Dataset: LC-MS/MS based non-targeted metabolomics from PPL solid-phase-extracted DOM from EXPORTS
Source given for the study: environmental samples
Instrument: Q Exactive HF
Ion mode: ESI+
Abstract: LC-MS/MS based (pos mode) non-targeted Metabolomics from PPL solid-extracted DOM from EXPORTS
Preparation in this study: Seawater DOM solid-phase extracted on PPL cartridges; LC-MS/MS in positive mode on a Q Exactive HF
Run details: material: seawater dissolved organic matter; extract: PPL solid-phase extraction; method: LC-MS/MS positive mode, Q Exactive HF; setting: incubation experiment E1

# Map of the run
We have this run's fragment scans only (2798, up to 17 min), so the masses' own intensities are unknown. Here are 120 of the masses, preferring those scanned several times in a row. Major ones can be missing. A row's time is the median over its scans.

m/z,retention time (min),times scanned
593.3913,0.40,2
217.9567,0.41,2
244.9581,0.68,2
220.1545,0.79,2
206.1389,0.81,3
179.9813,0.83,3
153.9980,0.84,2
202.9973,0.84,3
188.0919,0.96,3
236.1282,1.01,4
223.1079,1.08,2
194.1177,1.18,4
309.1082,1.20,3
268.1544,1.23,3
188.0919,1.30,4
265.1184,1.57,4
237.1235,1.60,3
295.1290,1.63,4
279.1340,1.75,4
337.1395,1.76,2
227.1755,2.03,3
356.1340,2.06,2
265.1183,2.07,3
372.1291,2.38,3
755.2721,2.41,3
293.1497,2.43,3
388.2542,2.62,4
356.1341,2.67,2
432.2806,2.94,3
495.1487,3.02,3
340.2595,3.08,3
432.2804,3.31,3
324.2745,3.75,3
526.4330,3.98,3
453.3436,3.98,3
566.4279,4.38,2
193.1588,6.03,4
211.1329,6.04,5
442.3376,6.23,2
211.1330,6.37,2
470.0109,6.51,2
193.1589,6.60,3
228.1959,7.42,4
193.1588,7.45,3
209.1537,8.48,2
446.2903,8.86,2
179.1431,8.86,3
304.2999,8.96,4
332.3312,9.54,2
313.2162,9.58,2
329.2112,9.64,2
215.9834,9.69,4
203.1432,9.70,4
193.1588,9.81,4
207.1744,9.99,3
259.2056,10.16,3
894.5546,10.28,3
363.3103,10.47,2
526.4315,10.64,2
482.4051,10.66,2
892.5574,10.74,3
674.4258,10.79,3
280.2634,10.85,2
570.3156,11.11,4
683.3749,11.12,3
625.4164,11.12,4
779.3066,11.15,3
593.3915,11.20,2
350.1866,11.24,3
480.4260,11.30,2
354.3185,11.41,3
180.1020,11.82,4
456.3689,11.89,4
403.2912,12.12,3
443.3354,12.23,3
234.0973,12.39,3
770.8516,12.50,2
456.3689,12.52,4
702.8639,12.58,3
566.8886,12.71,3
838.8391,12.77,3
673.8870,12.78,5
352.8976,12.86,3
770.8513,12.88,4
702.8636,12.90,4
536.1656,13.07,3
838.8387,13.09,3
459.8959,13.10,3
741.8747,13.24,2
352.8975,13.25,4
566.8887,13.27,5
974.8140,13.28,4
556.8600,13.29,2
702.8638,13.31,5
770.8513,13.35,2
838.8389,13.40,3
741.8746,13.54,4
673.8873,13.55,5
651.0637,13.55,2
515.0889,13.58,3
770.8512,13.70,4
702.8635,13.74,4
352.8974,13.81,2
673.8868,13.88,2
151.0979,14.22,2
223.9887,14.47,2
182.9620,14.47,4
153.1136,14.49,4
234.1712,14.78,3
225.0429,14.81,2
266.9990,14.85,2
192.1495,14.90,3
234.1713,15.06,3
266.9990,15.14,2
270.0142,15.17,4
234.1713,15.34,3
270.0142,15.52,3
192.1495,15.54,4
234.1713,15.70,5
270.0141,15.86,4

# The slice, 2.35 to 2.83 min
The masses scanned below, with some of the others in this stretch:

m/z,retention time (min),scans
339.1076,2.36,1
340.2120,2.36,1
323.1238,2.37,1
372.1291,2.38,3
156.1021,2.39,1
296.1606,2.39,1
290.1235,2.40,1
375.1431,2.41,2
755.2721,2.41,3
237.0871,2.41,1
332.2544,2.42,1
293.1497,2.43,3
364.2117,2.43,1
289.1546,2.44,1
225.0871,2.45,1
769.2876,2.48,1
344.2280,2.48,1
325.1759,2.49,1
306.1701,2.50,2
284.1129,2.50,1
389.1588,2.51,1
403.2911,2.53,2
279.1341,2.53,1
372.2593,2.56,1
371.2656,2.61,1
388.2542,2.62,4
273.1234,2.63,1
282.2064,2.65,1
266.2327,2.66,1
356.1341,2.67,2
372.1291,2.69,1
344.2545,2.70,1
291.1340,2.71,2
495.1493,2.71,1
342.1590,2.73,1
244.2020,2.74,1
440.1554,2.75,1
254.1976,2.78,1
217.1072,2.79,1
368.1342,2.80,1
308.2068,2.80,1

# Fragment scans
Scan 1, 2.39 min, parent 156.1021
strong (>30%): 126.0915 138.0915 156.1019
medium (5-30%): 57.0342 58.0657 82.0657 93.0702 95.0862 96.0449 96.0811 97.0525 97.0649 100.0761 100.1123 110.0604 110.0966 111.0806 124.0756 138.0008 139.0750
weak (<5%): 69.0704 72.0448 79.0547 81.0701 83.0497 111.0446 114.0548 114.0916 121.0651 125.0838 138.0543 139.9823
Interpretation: Ion C8H14NO2+, likely [M+H]+ of C8H13NO2; structure open.
Peak assignments: 57.0342: C3H5O+ (loss of C5H9NO); 58.0657: C3H8N+ (loss of C5H6O2); 69.0704: C5H9+ (loss of C3H5NO2); 72.0448: C3H6NO+ (loss of C5H8O); 81.0701: C6H9+ (loss of C2H5NO2); 82.0657: C5H8N+ (loss of C3H6O2); 93.0702: C7H9+ (loss of CH5NO2); 95.0862: C7H11+ (loss of CH3NO2); 96.0449: C5H6NO+ (loss of C3H8O); 96.0811: C6H10N+ (loss of C2H4O2); 97.0649: C6H9O+ (loss of C2H5NO); 100.0761: C5H10NO+ (loss of C3H4O); 100.1123: C6H14N+ (loss of C2O2); 110.0604: C6H8NO+ (loss of C2H6O); 110.0966: C7H12N+ (loss of CH2O2); 111.0806: C7H11O+ (loss of CH3NO); 114.0548: C5H8NO2+ (loss of C3H6); 121.0651: C8H9O+ (loss of H2O + NH3); 124.0756: C7H10NO+ (loss of CH4O); 126.0915: C7H12NO+ (loss of CH2O); 138.0915: C8H12NO+ (loss of H2O); 139.0750: C8H11O2+ (loss of NH3); 156.1019: precursor

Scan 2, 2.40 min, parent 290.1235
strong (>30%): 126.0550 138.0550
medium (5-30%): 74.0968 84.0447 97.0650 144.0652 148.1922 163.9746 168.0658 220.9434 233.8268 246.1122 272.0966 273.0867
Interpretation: Ion C12H20NO7+, likely [M+H]+ of C12H19NO7; structure open.
Chance of each structure for C12H19NO7 [M+H]+: C=C(C)C(=O)OC1OC(CO)C(O)C(O)C1NC(C)=O 0.08; C=C(C)C(=O)OCC1OC(O)C(NC(C)=O)C(O)C1O 0.06; something else 0.86
Peak assignments: 74.0968: C4H12N+; 84.0447: C4H6NO+; 97.0650: C6H9O+ (loss of C6H11NO6); 126.0550: C6H8NO2+ (loss of C6H12O5); 138.0550: C7H8NO2+ (loss of C5H12O5); 144.0652: C6H10NO3+ (loss of C6H10O4); 168.0658: C8H10NO3+ (loss of C4H10O4)

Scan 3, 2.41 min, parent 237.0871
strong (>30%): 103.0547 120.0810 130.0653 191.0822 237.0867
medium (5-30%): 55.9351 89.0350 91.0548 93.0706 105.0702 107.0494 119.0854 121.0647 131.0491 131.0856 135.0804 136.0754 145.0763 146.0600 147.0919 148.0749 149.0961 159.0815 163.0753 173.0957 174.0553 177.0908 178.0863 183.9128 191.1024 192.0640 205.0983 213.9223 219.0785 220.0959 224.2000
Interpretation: Ion C11H13N2O4+, likely [M+H]+ of C11H12N2O4; structure open.
Chance of each structure for C11H12N2O4 [M+H]+: N=C(NC(Cc1ccccc1)C(=O)O)C(=O)O (in silico) 0.06; NC(=O)C(=O)NC(Cc1ccccc1)C(=O)O (in silico) 0.05; something else 0.89
Peak assignments: 89.0350: C2H5N2O2+ (loss of C9H8O2); 91.0548: C7H7+ (loss of C4H6N2O4); 93.0706: C7H9+ (loss of C4H4N2O4); 103.0547: C8H7+ (loss of C3H6N2O4); 105.0702: C8H9+ (loss of C3H4N2O4); 107.0494: C7H7O+ (loss of C4H6N2O3); 119.0854: C9H11+ (loss of C2H2N2O4); 120.0810: C8H10N+ (loss of C3H3NO4); 121.0647: C8H9O+ (loss of C3H4N2O3); 130.0653: C9H8N+ (loss of C2H5NO4); 131.0491: C9H7O+ (loss of C2H6N2O3); 131.0856: C10H11+ (loss of CH2N2O4); 135.0804: C9H11O+ (loss of C2H2N2O3); 136.0754: C8H10NO+ (loss of C3H3NO3); 145.0763: C9H9N2+ (loss of C2H4O4); 146.0600: C9H8NO+ (loss of C2H5NO3); 147.0919: C9H11N2+ (loss of C2H2O4); 149.0961: C10H13O+ (loss of CN2O3); 163.0753: C10H11O2+ (loss of CH2N2O2); 174.0553: C10H8NO2+ (loss of CH5NO2); 178.0863: C10H12NO2+ (loss of CHNO2); 191.0822: C10H11N2O2+ (loss of CH2O2); 237.0867: precursor

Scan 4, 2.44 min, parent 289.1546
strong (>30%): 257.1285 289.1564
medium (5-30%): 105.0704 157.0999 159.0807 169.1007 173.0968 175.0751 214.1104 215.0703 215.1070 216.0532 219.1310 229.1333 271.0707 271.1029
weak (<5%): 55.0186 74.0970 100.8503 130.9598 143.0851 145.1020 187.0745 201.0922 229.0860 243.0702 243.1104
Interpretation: Ion C16H21N2O3+, likely [M+H]+ of C16H20N2O3; structure open.
Chance of each structure for C16H20N2O3 [M+H]+: COC(=O)c1ccc(C)cc1C1=NC(C)(C(C)C)C(=O)N1 0.34; Imazamethabenz methyl (meta), COC(=O)c1cc(C)ccc1C1=NC(C)(C(C)C)C(=O)N1 0.17; something else 0.49
Peak assignments: 105.0704: C8H9+ (loss of C8H12N2O3); 143.0851: C11H11+ (loss of C5H10N2O3); 145.1020: C11H13+ (loss of C5H8N2O3); 159.0807: C11H11O+ (loss of C5H10N2O2); 169.1007: C13H13+ (loss of C3H8N2O3); 173.0968: C12H13O+ (loss of C4H8N2O2); 175.0751: C11H11O2+ (loss of C5H10N2O); 201.0922: C13H13O2+ (loss of C3H8N2O); 215.0703: C13H11O3+ (loss of C3H10N2); 215.1070: C14H15O2+ (loss of C2H6N2O); 229.0860: C14H13O3+ (loss of C2H8N2); 229.1333: C14H17N2O+ (loss of C2H4O2); 257.1285: C15H17N2O2+ (loss of CH4O); 289.1564: precursor

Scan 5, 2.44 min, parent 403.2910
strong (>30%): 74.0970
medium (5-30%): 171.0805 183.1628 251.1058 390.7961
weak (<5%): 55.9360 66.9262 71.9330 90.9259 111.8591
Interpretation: Tentative composition C19H39N4O5+. Another ion of the same compound would help confirm this.
Peak assignments: 74.0970: C4H12N+; 171.0805: C12H11O+

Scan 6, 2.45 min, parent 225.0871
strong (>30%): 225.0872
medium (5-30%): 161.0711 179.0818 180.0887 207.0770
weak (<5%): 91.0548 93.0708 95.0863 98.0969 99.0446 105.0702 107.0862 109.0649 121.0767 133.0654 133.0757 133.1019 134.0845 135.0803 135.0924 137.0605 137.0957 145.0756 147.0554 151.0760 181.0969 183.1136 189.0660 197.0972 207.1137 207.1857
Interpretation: Ion C10H13N2O4+, likely [M+H]+ of C10H12N2O4; structure open.
Chance of each structure for C10H12N2O4 [M+H]+: 3-[5-(2-carboxyethyl)pyrazin-2-yl]propanoic acid, O=C(O)CCc1cnc(CCC(=O)O)cn1 0.23; something else 0.77
Peak assignments: 91.0548: C7H7+ (loss of C3H6N2O4); 93.0708: C7H9+ (loss of C3H4N2O4); 95.0863: C7H11+ (loss of C3H2N2O4); 105.0702: C8H9+ (loss of C2H4N2O4); 107.0862: C8H11+ (loss of C2H2N2O4); 109.0649: C7H9O+ (loss of C3H4N2O3); 121.0767: C7H9N2+ (loss of C3H4O4); 133.0654: C9H9O+ (loss of CH4N2O3); 133.0757: C8H9N2+ (loss of C2H4O4); 137.0605: C8H9O2+ (loss of C2H4N2O2); 137.0957: C9H13O+ (loss of CN2O3); 145.0756: C9H9N2+ (loss of CH4O4); 147.0554: C8H7N2O+ (loss of C2H6O3); 151.0760: C9H11O2+ (loss of CH2N2O2); 161.0711: C9H9N2O+ (loss of CH2O2 + H2O); 179.0818: C9H11N2O2+ (loss of CH2O2); 181.0969: C9H13N2O2+ (loss of CO2); 189.0660: C10H9N2O2+ (loss of 2 H2O); 207.0770: C10H11N2O3+ (loss of H2O); 225.0872: precursor

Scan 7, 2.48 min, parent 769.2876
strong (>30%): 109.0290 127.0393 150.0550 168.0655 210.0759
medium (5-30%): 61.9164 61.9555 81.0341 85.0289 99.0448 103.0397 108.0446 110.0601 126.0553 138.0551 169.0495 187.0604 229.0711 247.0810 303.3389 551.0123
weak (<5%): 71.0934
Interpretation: Low-mass fragments fit 168.0655 C8H10NO3+, 150.0550 C8H8NO2+, 138.0551 C7H8NO2+, 127.0393 C6H7O3+, 126.0553 C6H8NO2+, 110.0601 C6H8NO+, 109.0290 C6H5O2+, 108.0446 C6H6NO+, 99.0448 C5H7O2+, 85.0289 C4H5O2+, 81.0341 C5H5O+.

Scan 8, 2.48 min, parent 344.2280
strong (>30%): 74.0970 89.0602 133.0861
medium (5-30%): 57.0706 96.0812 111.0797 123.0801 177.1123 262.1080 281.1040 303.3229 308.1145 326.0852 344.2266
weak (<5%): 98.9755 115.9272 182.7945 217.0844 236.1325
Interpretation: Composition C14H34NO8+; not identified further.
Peak assignments: 57.0706: C4H9+; 89.0602: C4H9O2+; 123.0801: C8H11O+; 133.0861: C6H13O3+; 177.1123: C8H17O4+; 344.2266: precursor

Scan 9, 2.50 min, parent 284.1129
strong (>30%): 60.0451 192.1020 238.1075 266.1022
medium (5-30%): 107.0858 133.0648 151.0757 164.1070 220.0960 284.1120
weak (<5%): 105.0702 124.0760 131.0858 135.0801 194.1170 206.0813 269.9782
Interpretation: Ion C13H18NO6+, likely [M+H]+ of C13H17NO6; structure open.
Peak assignments: 60.0451: C2H6NO+; 107.0858: C8H11+ (loss of C5H7NO6); 133.0648: C9H9O+ (loss of C4H9NO5); 151.0757: C9H11O2+ (loss of C4H7NO4); 164.1070: C10H14NO+ (loss of C3H4O5); 192.1020: C11H14NO2+ (loss of C2H4O4); 238.1075: C12H16NO4+ (loss of CH2O2); 266.1022: C13H16NO5+ (loss of H2O); 284.1120: precursor

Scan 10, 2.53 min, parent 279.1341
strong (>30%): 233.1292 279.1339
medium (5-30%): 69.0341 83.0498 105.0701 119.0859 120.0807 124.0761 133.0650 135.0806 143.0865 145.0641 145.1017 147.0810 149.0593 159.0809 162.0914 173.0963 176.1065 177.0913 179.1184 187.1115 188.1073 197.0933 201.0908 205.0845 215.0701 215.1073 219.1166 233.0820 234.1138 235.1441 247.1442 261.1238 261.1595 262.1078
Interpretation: Tentative composition C14H19N2O4+.
Peak assignments: 69.0341: C4H5O+; 83.0498: C5H7O+ (loss of C9H12N2O3); 105.0701: C8H9+ (loss of C6H10N2O4); 119.0859: C9H11+ (loss of C5H8N2O4); 120.0807: C8H10N+ (loss of C6H9NO4); 124.0761: C7H10NO+ (loss of C7H9NO3); 133.0650: C9H9O+ (loss of C5H10N2O3); 135.0806: C9H11O+ (loss of C5H8N2O3); 143.0865: C11H11+ (loss of C3H8N2O4); 145.1017: C11H13+ (loss of C3H6N2O4); 147.0810: C10H11O+ (loss of C4H8N2O3); 149.0593: C9H9O2+ (loss of C5H10N2O2); 159.0809: C11H11O+ (loss of C3H8N2O3); 162.0914: C10H12NO+ (loss of C4H7NO3); 173.0963: C12H13O+ (loss of C2H6N2O3); 176.1065: C11H14NO+ (loss of C3H5NO3); 177.0913: C11H13O2+ (loss of C3H6N2O2); 179.1184: C10H15N2O+ (loss of C4H4O3); 187.1115: C13H15O+ (loss of CH4N2O3); 188.1073: C12H14NO+ (loss of C2H5NO3); 197.0933: C9H13N2O3+ (loss of C5H6O); 201.0908: C13H13O2+ (loss of CH6N2O2); 215.0701: C13H11O3+; 233.0820: C13H13O4+ (loss of CH6N2); 233.1292: C13H17N2O2+ (loss of CH2O2); 234.1138: C13H16NO3+ (loss of CH3NO); 235.1441: C13H19N2O2+ (loss of CO2); 261.1238: C14H17N2O3+ (loss of H2O); 262.1078: C14H16NO4+ (loss of NH3); 279.1339: precursor

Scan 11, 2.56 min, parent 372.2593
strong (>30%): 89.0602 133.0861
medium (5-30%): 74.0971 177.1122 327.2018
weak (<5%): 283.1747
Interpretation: Ion C16H38NO8+, likely [M+NH4]+ of C16H34O8; structure open.
Peak assignments: 89.0602: C4H9O2+; 133.0861: C6H13O3+; 177.1122: C8H17O4+; 327.2018: C14H31O8+ (loss of C2H7N)

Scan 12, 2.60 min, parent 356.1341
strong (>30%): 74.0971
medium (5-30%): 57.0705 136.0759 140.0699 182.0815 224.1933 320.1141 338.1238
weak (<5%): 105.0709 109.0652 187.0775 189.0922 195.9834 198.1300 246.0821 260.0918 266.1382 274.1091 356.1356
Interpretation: Ion C16H22NO8+, likely [M+H]+ of C16H21NO8; structure open.
Chance of each structure for C16H21NO8 [M+H]+: O=C(O)C(Cc1ccc(O)cc1)NC(=O)C1(O)CC(O)C(O)C(O)C1 (in silico) 0.16; something else 0.84
Peak assignments: 57.0705: C4H9+; 74.0971: C4H12N+; 109.0652: C7H9O+; 136.0759: C8H10NO+; 182.0815: C9H12NO3+ (loss of C7H10O5); 189.0922: C12H13O2+ (loss of C4H9NO6); 260.0918: C14H14NO4+; 274.1091: C15H16NO4+; 320.1141: C16H18NO6+ (loss of 2 H2O); 338.1238: C16H20NO7+ (loss of H2O); 356.1356: precursor

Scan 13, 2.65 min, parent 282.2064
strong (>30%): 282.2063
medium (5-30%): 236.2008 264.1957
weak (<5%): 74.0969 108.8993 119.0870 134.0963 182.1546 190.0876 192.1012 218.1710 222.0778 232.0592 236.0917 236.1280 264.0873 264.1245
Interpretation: Composition C16H28NO3+; not identified further.
Peak assignments: 74.0969: C4H12N+; 134.0963: C9H12N+ (loss of C7H16O3); 182.1546: C11H20NO+ (loss of C5H8O2); 236.2008: C15H26NO+ (loss of CH2O2); 264.1957: C16H26NO2+ (loss of H2O); 282.2063: precursor

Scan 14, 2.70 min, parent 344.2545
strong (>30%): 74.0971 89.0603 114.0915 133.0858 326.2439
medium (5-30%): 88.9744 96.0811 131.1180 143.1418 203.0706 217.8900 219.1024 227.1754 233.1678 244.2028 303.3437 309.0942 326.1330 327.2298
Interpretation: Ion C17H34N3O4+, likely [M+H]+ of C17H33N3O4; structure open.
Peak assignments: 74.0971: C4H12N+; 96.0811: C6H10N+; 114.0915: C6H12NO+; 131.1180: C6H15N2O+; 227.1754: C12H23N2O2+ (loss of C5H11NO2); 244.2028: C12H26N3O2+ (loss of C5H8O2); 326.2439: C17H32N3O3+ (loss of H2O)

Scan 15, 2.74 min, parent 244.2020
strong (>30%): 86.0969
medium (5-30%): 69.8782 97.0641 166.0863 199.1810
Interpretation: Ion C12H26N3O2+, likely [M+H]+ of C12H25N3O2; structure open.
Peak assignments: 86.0969: C5H12N+ (loss of C7H14N2O2); 97.0641: C6H9O+ (loss of C6H17N3O); 199.1810: C11H23N2O+ (loss of CH3NO)

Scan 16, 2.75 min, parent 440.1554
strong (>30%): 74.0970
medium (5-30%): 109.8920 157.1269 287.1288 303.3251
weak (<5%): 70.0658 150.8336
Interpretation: Tentative composition C20H26NO10+. Another ion of the same compound would help confirm this.
Peak assignments: 70.0658: C4H8N+; 74.0970: C4H12N+; 287.1288: C17H19O4+ (loss of C3H7NO6)

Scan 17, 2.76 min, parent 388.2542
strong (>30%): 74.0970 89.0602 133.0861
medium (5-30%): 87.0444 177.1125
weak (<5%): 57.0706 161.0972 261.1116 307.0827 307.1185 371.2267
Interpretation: Composition C16H38NO9+; not identified further.
Peak assignments: 87.0444: C4H7O2+; 89.0602: C4H9O2+; 133.0861: C6H13O3+; 177.1125: C8H17O4+

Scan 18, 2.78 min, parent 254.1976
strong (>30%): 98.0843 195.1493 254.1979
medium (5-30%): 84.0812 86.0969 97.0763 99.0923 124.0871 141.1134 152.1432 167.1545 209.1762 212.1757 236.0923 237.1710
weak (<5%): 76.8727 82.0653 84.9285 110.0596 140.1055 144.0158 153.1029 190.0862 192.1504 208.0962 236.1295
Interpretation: Tentative composition C12H24N5O+.
Peak assignments: 82.0653: C5H8N+ (loss of C7H16N4O); 84.0812: C5H10N+ (loss of C7H14N4O); 86.0969: C5H12N+ (loss of C7H12N4O); 97.0763: C5H9N2+ (loss of C7H15N3O); 99.0923: C5H11N2+ (loss of C7H13N3O); 110.0596: C6H8NO+ (loss of C6H16N4); 124.0871: C6H10N3+ (loss of C6H14N2O); 141.1134: C6H13N4+ (loss of C6H11NO); 152.1432: C10H18N+ (loss of C2H6N4O); 153.1029: C8H13N2O+ (loss of C4H11N3); 167.1545: C10H19N2+ (loss of C2H5N3O); 192.1504: C11H18N3+ (loss of CH6N2O); 195.1493: C11H19N2O+ (loss of CH5N3); 209.1762: C11H21N4+ (loss of CH3NO); 212.1757: C11H22N3O+ (loss of CH2N2); 237.1710: C12H21N4O+ (loss of NH3); 254.1979: precursor

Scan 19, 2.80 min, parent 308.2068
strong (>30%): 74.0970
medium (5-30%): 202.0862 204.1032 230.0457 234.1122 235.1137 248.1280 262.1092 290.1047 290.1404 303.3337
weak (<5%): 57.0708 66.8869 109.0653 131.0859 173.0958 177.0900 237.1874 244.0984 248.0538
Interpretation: Composition C14H30NO6+; not identified further. Another ion of the same compound would help confirm this.
Peak assignments: 74.0970: C4H12N+; 109.0653: C7H9O+; 131.0859: C10H11+

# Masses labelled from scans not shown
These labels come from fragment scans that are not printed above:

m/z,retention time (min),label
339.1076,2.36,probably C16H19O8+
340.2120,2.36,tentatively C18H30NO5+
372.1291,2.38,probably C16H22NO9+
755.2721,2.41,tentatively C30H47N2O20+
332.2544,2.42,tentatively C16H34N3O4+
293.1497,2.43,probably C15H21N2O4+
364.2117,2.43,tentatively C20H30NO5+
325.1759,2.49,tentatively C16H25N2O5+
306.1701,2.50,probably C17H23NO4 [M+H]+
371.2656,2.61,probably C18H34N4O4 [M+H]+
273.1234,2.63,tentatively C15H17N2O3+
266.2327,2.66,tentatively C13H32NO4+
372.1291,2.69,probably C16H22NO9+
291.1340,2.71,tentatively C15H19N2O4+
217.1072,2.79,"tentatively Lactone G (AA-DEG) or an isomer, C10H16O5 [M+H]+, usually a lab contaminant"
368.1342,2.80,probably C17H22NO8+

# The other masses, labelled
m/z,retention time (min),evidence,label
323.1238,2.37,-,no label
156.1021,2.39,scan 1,probably C8H13NO2 [M+H]+
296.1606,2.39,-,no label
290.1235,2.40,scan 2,probably C12H19NO7 [M+H]+
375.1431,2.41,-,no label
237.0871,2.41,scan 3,probably C11H12N2O4 [M+H]+
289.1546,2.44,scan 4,probably C16H20N2O3 [M+H]+
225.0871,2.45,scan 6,probably C10H12N2O4 [M+H]+
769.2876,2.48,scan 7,no label
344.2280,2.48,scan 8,C14H34NO8+
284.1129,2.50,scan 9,probably C13H17NO6 [M+H]+
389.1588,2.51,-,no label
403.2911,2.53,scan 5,tentatively C19H39N4O5+
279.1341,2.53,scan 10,tentatively C14H19N2O4+
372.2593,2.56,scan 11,"probably C16H34O8 [M+NH4]+, in a PEG-type series, so probably a contaminant"
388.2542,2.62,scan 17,C16H38NO9+
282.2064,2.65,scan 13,C16H28NO3+
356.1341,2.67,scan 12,probably C16H21NO8 [M+H]+
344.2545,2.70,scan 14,probably C17H33N3O4 [M+H]+
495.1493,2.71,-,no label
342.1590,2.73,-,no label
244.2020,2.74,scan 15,probably C12H25N3O2 [M+H]+
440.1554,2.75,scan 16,tentatively C20H26NO10+
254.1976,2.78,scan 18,tentatively C12H24N5O+
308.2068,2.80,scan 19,probably C14H30NO6+